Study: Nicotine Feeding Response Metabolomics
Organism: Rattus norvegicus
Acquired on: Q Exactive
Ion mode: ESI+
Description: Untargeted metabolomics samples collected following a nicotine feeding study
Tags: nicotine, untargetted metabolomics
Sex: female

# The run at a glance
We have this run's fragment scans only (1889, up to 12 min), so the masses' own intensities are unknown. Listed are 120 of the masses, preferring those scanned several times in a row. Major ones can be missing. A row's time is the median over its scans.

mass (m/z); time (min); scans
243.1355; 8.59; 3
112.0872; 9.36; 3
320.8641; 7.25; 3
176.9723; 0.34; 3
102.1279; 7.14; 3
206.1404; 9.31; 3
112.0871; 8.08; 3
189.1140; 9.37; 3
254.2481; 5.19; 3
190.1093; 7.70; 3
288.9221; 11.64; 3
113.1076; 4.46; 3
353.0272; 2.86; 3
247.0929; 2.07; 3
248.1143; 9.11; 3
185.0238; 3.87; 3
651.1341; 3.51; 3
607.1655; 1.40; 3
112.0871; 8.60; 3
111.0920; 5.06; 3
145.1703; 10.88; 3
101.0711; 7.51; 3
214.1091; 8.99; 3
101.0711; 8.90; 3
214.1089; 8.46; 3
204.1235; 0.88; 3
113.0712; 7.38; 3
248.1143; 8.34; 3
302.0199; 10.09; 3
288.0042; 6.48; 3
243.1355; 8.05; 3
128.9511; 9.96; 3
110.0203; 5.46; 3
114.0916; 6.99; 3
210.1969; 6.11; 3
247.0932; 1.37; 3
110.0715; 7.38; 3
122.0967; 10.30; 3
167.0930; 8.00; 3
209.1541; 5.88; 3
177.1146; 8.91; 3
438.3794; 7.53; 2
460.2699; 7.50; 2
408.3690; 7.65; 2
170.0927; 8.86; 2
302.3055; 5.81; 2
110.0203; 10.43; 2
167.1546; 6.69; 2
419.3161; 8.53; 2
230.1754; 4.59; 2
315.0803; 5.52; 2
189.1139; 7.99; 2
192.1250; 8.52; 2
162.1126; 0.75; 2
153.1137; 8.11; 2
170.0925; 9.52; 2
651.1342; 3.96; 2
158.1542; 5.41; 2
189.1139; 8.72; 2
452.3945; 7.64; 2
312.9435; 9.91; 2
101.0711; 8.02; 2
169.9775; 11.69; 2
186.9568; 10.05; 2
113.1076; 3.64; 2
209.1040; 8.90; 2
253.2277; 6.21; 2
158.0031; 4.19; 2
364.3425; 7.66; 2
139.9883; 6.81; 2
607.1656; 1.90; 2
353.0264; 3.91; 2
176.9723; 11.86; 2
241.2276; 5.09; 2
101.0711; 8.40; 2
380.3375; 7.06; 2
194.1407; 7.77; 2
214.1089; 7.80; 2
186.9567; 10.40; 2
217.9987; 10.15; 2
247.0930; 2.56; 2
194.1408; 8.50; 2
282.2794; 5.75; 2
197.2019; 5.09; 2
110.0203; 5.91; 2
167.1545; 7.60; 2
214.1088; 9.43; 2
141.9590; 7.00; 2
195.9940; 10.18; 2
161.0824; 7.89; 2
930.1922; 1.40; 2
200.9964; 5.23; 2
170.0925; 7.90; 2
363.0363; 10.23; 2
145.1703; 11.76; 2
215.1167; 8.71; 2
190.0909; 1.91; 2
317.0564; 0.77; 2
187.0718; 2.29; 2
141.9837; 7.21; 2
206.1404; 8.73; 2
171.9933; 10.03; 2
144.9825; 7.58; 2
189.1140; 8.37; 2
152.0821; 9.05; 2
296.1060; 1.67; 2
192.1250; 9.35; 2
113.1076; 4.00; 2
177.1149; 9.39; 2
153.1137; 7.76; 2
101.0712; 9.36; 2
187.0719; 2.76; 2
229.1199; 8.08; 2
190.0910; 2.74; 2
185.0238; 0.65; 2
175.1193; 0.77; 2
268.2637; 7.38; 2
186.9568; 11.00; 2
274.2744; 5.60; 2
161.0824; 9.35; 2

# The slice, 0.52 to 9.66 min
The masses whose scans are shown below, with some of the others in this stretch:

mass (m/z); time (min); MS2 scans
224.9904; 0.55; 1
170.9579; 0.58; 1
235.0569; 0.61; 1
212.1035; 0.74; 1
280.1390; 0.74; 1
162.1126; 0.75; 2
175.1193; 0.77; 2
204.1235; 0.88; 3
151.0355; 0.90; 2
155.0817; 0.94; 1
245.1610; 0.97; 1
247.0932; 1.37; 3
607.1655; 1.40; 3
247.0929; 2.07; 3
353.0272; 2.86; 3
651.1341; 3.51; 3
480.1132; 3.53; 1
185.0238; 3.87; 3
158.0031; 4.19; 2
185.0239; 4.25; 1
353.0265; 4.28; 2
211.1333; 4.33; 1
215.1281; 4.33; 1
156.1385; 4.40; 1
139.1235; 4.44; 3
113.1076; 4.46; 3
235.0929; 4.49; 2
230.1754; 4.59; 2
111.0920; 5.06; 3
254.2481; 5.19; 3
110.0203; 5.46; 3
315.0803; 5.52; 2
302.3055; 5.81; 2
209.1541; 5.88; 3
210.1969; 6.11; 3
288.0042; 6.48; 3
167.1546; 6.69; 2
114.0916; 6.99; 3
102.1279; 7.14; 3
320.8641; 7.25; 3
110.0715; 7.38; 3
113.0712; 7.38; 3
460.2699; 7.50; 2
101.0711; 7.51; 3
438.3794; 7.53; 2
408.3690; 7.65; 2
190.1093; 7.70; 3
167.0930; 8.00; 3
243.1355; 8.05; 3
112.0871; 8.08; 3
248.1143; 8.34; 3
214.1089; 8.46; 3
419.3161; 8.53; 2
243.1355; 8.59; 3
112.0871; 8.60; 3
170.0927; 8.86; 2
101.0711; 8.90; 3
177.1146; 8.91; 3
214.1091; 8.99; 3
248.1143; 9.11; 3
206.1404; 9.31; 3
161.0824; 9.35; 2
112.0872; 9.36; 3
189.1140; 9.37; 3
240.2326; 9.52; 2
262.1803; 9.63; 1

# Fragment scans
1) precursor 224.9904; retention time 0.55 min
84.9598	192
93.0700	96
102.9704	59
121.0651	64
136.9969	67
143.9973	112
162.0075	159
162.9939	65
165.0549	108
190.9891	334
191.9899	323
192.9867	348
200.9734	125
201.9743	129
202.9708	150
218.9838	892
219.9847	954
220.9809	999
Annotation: Likely iron adduct ion: FeC8H11NOS+. (p = 0.83)

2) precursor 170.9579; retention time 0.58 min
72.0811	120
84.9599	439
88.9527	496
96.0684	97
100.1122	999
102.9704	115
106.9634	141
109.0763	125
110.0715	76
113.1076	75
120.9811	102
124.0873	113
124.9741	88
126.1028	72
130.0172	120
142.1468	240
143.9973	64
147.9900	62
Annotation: Unknown.

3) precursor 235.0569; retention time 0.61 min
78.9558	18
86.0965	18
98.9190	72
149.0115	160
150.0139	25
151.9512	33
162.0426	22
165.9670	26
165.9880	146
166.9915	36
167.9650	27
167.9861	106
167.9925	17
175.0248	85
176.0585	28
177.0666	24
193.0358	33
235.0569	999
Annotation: Tentative composition C6H13KN4NaO2+. This ion alone may not settle the call.

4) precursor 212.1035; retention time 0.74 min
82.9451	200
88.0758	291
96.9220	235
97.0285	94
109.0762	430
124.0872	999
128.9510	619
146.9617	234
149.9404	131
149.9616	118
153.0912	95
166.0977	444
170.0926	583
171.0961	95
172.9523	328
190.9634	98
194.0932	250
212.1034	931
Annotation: [M+H]+ of C9H13N3O3; best candidate, uncertain: N-Acetyl-3-methylhistidine, CC(=O)NC(Cc1cncn1C)C(=O)O. (p = 0.52). Likely class: Carboxylic acids and derivatives.
Peak assignments:
212.1034 C9H14N3O3+ precursor
194.0932 C9H12N3O2+
170.0926 C7H12N3O2+
166.0977 C8H12N3O+
124.0872 C6H10N3+
109.0762 C6H9N2+
97.0285 C5H5O2+
88.0758 C4H10NO+
Candidates for C9H13N3O3 [M+H]+, with the chance of each:
N-Acetyl-3-methylhistidine, CC(=O)NC(Cc1cncn1C)C(=O)O (0.52)
N-Acetyl-1-methyl-histidine, CC(=O)NC(Cc1cn(C)cn1)C(=O)O (0.13)
other (0.35)

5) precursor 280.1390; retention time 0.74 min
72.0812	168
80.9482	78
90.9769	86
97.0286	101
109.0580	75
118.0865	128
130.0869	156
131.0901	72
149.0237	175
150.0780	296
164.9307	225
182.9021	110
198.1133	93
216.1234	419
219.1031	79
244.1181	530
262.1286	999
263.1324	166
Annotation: Likely formula C11H21NO7 ([M+H]+, ion C11H22NO7+). (p = 0.88). Likely class: Carboxylic acids and derivatives.
Peak assignments:
262.1286 C11H20NO6+
244.1181 C11H18NO5+
216.1234 C10H18NO4+
198.1133 C10H16NO3+
149.0237 C8H5O3+
130.0869 C6H12NO2+
118.0865 C5H12NO2+
97.0286 C5H5O2+
72.0812 C4H10N+
Candidates for C11H21NO7 [M+H]+, with the chance of each:
N-(1-Deoxy-1-fructosyl)valine, CC(C)C(NCC1(O)OC(CO)C(O)C1O)C(=O)O (0.12)
N-(1-deoxy-fructopyranos-1-yl)-valine betaine, CC(C)C(NCC1(O)OCC(O)C(O)C1O)C(=O)O (0.10)
CC(C)C(NCC(=O)C(O)C(O)C(O)CO)C(=O)O (0.07)
other (0.71)

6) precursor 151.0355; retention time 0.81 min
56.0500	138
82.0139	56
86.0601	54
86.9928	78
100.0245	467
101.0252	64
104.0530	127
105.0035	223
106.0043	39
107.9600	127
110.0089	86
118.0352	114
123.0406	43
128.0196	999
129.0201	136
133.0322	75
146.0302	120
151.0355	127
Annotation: Likely magnesium adduct ion: MgC5H7N2O2+. This scan alone may not settle the call. (p = 0.77)

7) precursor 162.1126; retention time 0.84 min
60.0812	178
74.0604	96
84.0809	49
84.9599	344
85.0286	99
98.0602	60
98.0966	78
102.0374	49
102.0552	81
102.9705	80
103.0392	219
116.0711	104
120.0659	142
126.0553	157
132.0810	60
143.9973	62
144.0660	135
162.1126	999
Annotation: Composition C7H16NO3+; not identified further. (p = 0.98).
Peak assignments:
162.1126 C7H16NO3+ precursor
120.0659 C4H10NO3+
116.0711 C5H10NO2+
103.0392 C4H7O3+
102.0552 C4H8NO2+
98.0966 C6H12N+
98.0602 C5H8NO+
85.0286 C4H5O2+
84.0809 C5H10N+
74.0604 C3H8NO+
60.0812 C3H10N+

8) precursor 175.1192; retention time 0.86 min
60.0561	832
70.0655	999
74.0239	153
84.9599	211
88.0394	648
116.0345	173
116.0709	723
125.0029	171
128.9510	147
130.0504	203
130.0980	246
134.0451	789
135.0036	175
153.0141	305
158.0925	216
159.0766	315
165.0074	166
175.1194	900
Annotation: [M+H]+ of C6H14N4O2; best candidate, uncertain: Arginine, NC(N)=NCCCC(N)C(=O)O. This scan alone may not settle the call. (p = 0.55).
Peak assignments:
175.1194 C6H15N4O2+ precursor
158.0925 C6H12N3O2+
130.0980 C5H12N3O+
116.0709 C5H10NO2+
88.0394 C3H6NO2+
74.0239 C2H4NO2+
70.0655 C4H8N+
Candidates for C6H14N4O2 [M+H]+, with the chance of each:
Arginine, NC(N)=NCCCC(N)C(=O)O (0.55)
other (0.45)

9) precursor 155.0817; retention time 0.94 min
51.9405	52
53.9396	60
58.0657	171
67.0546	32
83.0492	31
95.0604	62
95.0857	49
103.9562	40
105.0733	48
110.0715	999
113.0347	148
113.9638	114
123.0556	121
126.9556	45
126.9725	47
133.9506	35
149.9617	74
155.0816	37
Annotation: Tentative composition C7H11N2O2+.

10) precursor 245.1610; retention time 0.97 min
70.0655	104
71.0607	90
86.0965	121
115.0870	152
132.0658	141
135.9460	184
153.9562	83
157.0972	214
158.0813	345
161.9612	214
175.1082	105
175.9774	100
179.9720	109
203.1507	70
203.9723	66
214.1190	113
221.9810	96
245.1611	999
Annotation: Likely formula C10H20N4O3 ([M+H]+, ion C10H21N4O3+). (p = 0.73). Likely class: Carboxylic acids and derivatives.
Peak assignments:
245.1611 C10H21N4O3+ precursor
214.1190 C9H16N3O3+
203.1507 C8H19N4O2+
175.1082 C7H15N2O3+
158.0813 C7H12NO3+
157.0972 C7H13N2O2+
132.0658 C5H10NO3+
115.0870 C5H11N2O+
86.0965 C5H12N+
71.0607 C3H7N2+
70.0655 C4H8N+
Candidates for C10H20N4O3 [M+H]+, with the chance of each:
CN=C(NC)NCCCC(NC(C)=O)C(=O)O (in silico) (0.15)
other (0.85)

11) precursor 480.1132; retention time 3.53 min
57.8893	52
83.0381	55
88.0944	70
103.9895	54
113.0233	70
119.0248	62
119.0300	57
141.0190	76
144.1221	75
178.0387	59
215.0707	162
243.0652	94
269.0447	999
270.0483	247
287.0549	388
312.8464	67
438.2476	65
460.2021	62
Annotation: Low-mass fragments fit 141.0190 C6H5O4+, 113.0233 C5H5O3+.

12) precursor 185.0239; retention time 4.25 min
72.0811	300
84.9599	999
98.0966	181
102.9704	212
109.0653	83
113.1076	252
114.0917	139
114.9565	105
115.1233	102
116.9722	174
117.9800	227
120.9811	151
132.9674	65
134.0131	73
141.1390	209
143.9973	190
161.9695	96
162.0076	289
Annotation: Likely inorganic or metal-containing ion. This scan alone may not settle the call. (p = 0.78)

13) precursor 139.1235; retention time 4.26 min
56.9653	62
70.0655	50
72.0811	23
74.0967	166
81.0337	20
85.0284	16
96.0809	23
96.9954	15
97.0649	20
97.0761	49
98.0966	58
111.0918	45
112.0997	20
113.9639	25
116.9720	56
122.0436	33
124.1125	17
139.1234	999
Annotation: Tentative composition C8H15N2+. The call may need more than this one scan. (p = 0.73).
Peak assignments:
139.1234 C8H15N2+ precursor
111.0918 C6H11N2+
98.0966 C6H12N+
97.0761 C5H9N2+
96.0809 C6H10N+
74.0967 C4H12N+
72.0811 C4H10N+
70.0655 C4H8N+

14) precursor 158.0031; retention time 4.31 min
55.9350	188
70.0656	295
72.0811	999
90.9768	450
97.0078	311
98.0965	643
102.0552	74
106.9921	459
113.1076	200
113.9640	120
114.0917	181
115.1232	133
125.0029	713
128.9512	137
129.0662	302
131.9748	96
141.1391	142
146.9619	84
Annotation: Unassigned.

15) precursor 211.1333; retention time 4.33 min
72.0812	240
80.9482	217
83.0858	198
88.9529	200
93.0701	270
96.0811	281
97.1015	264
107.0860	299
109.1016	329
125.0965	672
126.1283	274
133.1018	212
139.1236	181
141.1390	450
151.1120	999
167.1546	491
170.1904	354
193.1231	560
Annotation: Precursor loses H2O to 193.1231, C2H4O2 to 151.1120. Low-mass fragments fit 151.1120 C10H15O+, 141.1390 C8H17N2+, 139.1236 C8H15N2+, 133.1018 C10H13+, 125.0965 C8H13O+, 109.1016 C8H13+, 107.0860 C8H11+, 97.1015 C7H13+, 93.0701 C7H9+, 83.0858 C6H11+, 72.0812 C4H10N+.

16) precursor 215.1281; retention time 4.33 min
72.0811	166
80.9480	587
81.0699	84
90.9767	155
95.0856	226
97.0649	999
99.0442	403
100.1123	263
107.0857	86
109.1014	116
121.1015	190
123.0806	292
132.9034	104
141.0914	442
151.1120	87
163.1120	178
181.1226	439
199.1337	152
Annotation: Likely formula C11H18O4 ([M+H]+, ion C11H19O4+). (p = 0.78).
Peak assignments:
151.1120 C10H15O+
141.0914 C8H13O2+
123.0806 C8H11O+
121.1015 C9H13+
109.1014 C8H13+
107.0857 C8H11+
99.0442 C5H7O2+
97.0649 C6H9O+
95.0856 C7H11+
81.0699 C6H9+

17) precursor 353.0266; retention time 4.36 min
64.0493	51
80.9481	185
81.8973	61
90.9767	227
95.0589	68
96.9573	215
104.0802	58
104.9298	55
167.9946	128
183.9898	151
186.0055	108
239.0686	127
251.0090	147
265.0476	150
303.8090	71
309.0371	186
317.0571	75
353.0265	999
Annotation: Likely inorganic or metal-containing ion. This scan alone may not settle the call. (p = 0.78)

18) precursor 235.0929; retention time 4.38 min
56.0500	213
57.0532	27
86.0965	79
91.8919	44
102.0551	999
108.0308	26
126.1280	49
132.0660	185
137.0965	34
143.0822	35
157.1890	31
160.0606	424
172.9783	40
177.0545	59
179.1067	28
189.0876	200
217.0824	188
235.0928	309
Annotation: [M+H]+ of C8H14N2O6; best candidate, uncertain: Ethylenediaminetriacetic acid, O=C(O)CNCCN(CC(=O)O)CC(=O)O. (p = 0.70). Likely class: Carboxylic acids and derivatives.
Peak assignments:
235.0928 C8H15N2O6+ precursor
217.0824 C8H13N2O5+
189.0876 C7H13N2O4+
160.0606 C6H10NO4+
132.0660 C5H10NO3+
102.0551 C4H8NO2+
86.0965 C5H12N+
56.0500 C3H6N+
Candidates for C8H14N2O6 [M+H]+, with the chance of each:
Ethylenediaminetriacetic acid, O=C(O)CNCCN(CC(=O)O)CC(=O)O (0.70)
other (0.30)

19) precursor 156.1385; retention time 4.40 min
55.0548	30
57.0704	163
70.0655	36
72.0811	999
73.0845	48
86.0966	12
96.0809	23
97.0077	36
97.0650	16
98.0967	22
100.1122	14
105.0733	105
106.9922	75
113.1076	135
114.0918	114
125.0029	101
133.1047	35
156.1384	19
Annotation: Likely formula C9H17NO ([M+H]+, ion C9H18NO+). (p = 0.78).
Peak assignments:
156.1384 C9H18NO+ precursor
114.0918 C6H12NO+
72.0811 C4H10N+
57.0704 C4H9+

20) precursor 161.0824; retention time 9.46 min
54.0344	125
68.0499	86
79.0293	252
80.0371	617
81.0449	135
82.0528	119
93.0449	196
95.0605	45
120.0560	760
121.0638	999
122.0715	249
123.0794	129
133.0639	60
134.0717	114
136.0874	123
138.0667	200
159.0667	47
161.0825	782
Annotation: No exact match. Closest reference: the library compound, CCc1noc(C2CN=CNC2)n1 ([M+H-H2O]+ 163.0978), shifted by -2.0157 (-H2). 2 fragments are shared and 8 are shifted. Ion formula C8H9N4+. The scaffold is a hypothesis.
Peak assignments:
161.0825 C8H9N4+ precursor
134.0717 C7H8N3+
122.0715 C6H8N3+
121.0638 C6H7N3+•
120.0560 C6H6N3+
95.0605 C5H7N2+
93.0449 C5H5N2+
81.0449 C4H5N2+
80.0371 C4H4N2+•
79.0293 C4H3N2+
54.0344 C3H4N+

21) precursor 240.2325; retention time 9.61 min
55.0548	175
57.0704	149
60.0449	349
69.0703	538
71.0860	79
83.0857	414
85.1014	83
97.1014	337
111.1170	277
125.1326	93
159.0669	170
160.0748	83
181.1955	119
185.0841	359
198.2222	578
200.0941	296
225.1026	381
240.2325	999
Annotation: Composition C15H30NO+; not identified further. (p = 0.98).
Peak assignments:
240.2325 C15H30NO+ precursor
198.2222 C13H28N+
181.1955 C13H25+
125.1326 C9H17+
111.1170 C8H15+
97.1014 C7H13+
85.1014 C6H13+
83.0857 C6H11+
71.0860 C5H11+
69.0703 C5H9+
60.0449 C2H6NO+
57.0704 C4H9+
55.0548 C4H7+

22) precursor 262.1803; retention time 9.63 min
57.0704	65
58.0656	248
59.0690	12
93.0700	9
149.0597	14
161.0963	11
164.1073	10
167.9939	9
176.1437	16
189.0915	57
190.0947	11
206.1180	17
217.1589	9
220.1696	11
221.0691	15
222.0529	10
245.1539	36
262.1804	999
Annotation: Composition C16H24NO2+; not identified further. (p = 1.00).
Peak assignments:
262.1804 C16H24NO2+ precursor
245.1539 C16H21O2+
220.1696 C14H22NO+
206.1180 C12H16NO2+
189.0915 C12H13O2+
176.1437 C12H18N+
161.0963 C11H13O+
149.0597 C9H9O2+
58.0656 C3H8N+
57.0704 C4H9+

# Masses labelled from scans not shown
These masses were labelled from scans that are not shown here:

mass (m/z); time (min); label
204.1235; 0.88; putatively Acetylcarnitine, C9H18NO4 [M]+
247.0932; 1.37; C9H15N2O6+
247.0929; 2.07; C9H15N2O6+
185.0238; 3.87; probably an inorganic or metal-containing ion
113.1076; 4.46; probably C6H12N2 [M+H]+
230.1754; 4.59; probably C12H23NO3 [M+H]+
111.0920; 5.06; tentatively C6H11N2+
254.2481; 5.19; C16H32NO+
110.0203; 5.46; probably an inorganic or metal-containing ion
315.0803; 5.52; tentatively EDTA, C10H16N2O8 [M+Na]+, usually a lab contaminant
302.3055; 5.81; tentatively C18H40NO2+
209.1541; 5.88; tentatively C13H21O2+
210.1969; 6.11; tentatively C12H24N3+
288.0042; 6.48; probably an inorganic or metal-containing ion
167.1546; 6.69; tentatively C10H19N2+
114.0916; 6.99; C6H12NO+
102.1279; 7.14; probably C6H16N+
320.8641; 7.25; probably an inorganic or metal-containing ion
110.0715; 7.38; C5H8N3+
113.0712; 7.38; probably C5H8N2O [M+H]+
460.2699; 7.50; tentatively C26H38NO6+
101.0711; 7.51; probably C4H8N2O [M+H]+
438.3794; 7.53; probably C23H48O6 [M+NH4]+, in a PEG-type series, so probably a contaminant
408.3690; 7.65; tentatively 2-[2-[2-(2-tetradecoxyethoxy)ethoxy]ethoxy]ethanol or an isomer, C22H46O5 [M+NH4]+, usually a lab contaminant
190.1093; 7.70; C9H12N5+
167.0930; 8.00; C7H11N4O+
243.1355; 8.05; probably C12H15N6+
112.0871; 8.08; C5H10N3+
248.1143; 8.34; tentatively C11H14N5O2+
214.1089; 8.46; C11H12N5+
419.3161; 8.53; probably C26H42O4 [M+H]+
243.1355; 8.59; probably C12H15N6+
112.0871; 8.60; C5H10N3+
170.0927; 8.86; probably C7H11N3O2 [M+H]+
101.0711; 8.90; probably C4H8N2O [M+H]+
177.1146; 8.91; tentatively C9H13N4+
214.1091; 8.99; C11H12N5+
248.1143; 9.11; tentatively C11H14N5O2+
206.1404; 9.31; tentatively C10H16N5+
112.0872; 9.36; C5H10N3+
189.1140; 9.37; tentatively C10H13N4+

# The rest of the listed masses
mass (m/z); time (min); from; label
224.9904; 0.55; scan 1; probably an iron adduct ion
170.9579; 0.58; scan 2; no label
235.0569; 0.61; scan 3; tentatively C6H13KN4NaO2+
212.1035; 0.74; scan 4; tentatively N-Acetyl-3-methylhistidine, C9H13N3O3 [M+H]+
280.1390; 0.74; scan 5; probably C11H21NO7 [M+H]+
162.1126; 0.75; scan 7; C7H16NO3+
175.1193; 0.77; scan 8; tentatively Arginine, C6H14N4O2 [M+H]+
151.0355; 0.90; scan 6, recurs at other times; probably a magnesium adduct ion (perhaps background, or a peak's tail)
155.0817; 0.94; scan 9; tentatively C7H11N2O2+
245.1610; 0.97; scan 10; probably C10H20N4O3 [M+H]+
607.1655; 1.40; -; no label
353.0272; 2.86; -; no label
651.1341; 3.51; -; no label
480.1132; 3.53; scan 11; no label
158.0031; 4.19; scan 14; no label
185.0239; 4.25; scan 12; probably an inorganic or metal-containing ion
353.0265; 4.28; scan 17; probably an inorganic or metal-containing ion
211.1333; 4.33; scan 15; no label
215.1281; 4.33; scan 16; probably C11H18O4 [M+H]+
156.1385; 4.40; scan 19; probably C9H17NO [M+H]+
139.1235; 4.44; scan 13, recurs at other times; tentatively C8H15N2+ (perhaps background, or a peak's tail)
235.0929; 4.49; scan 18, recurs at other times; tentatively Ethylenediaminetriacetic acid, C8H14N2O6 [M+H]+ (perhaps background, or a peak's tail)
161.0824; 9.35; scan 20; C8H9N4+
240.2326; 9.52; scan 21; C15H30NO+
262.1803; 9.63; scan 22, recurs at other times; C16H24NO2+ (perhaps background, or a peak's tail)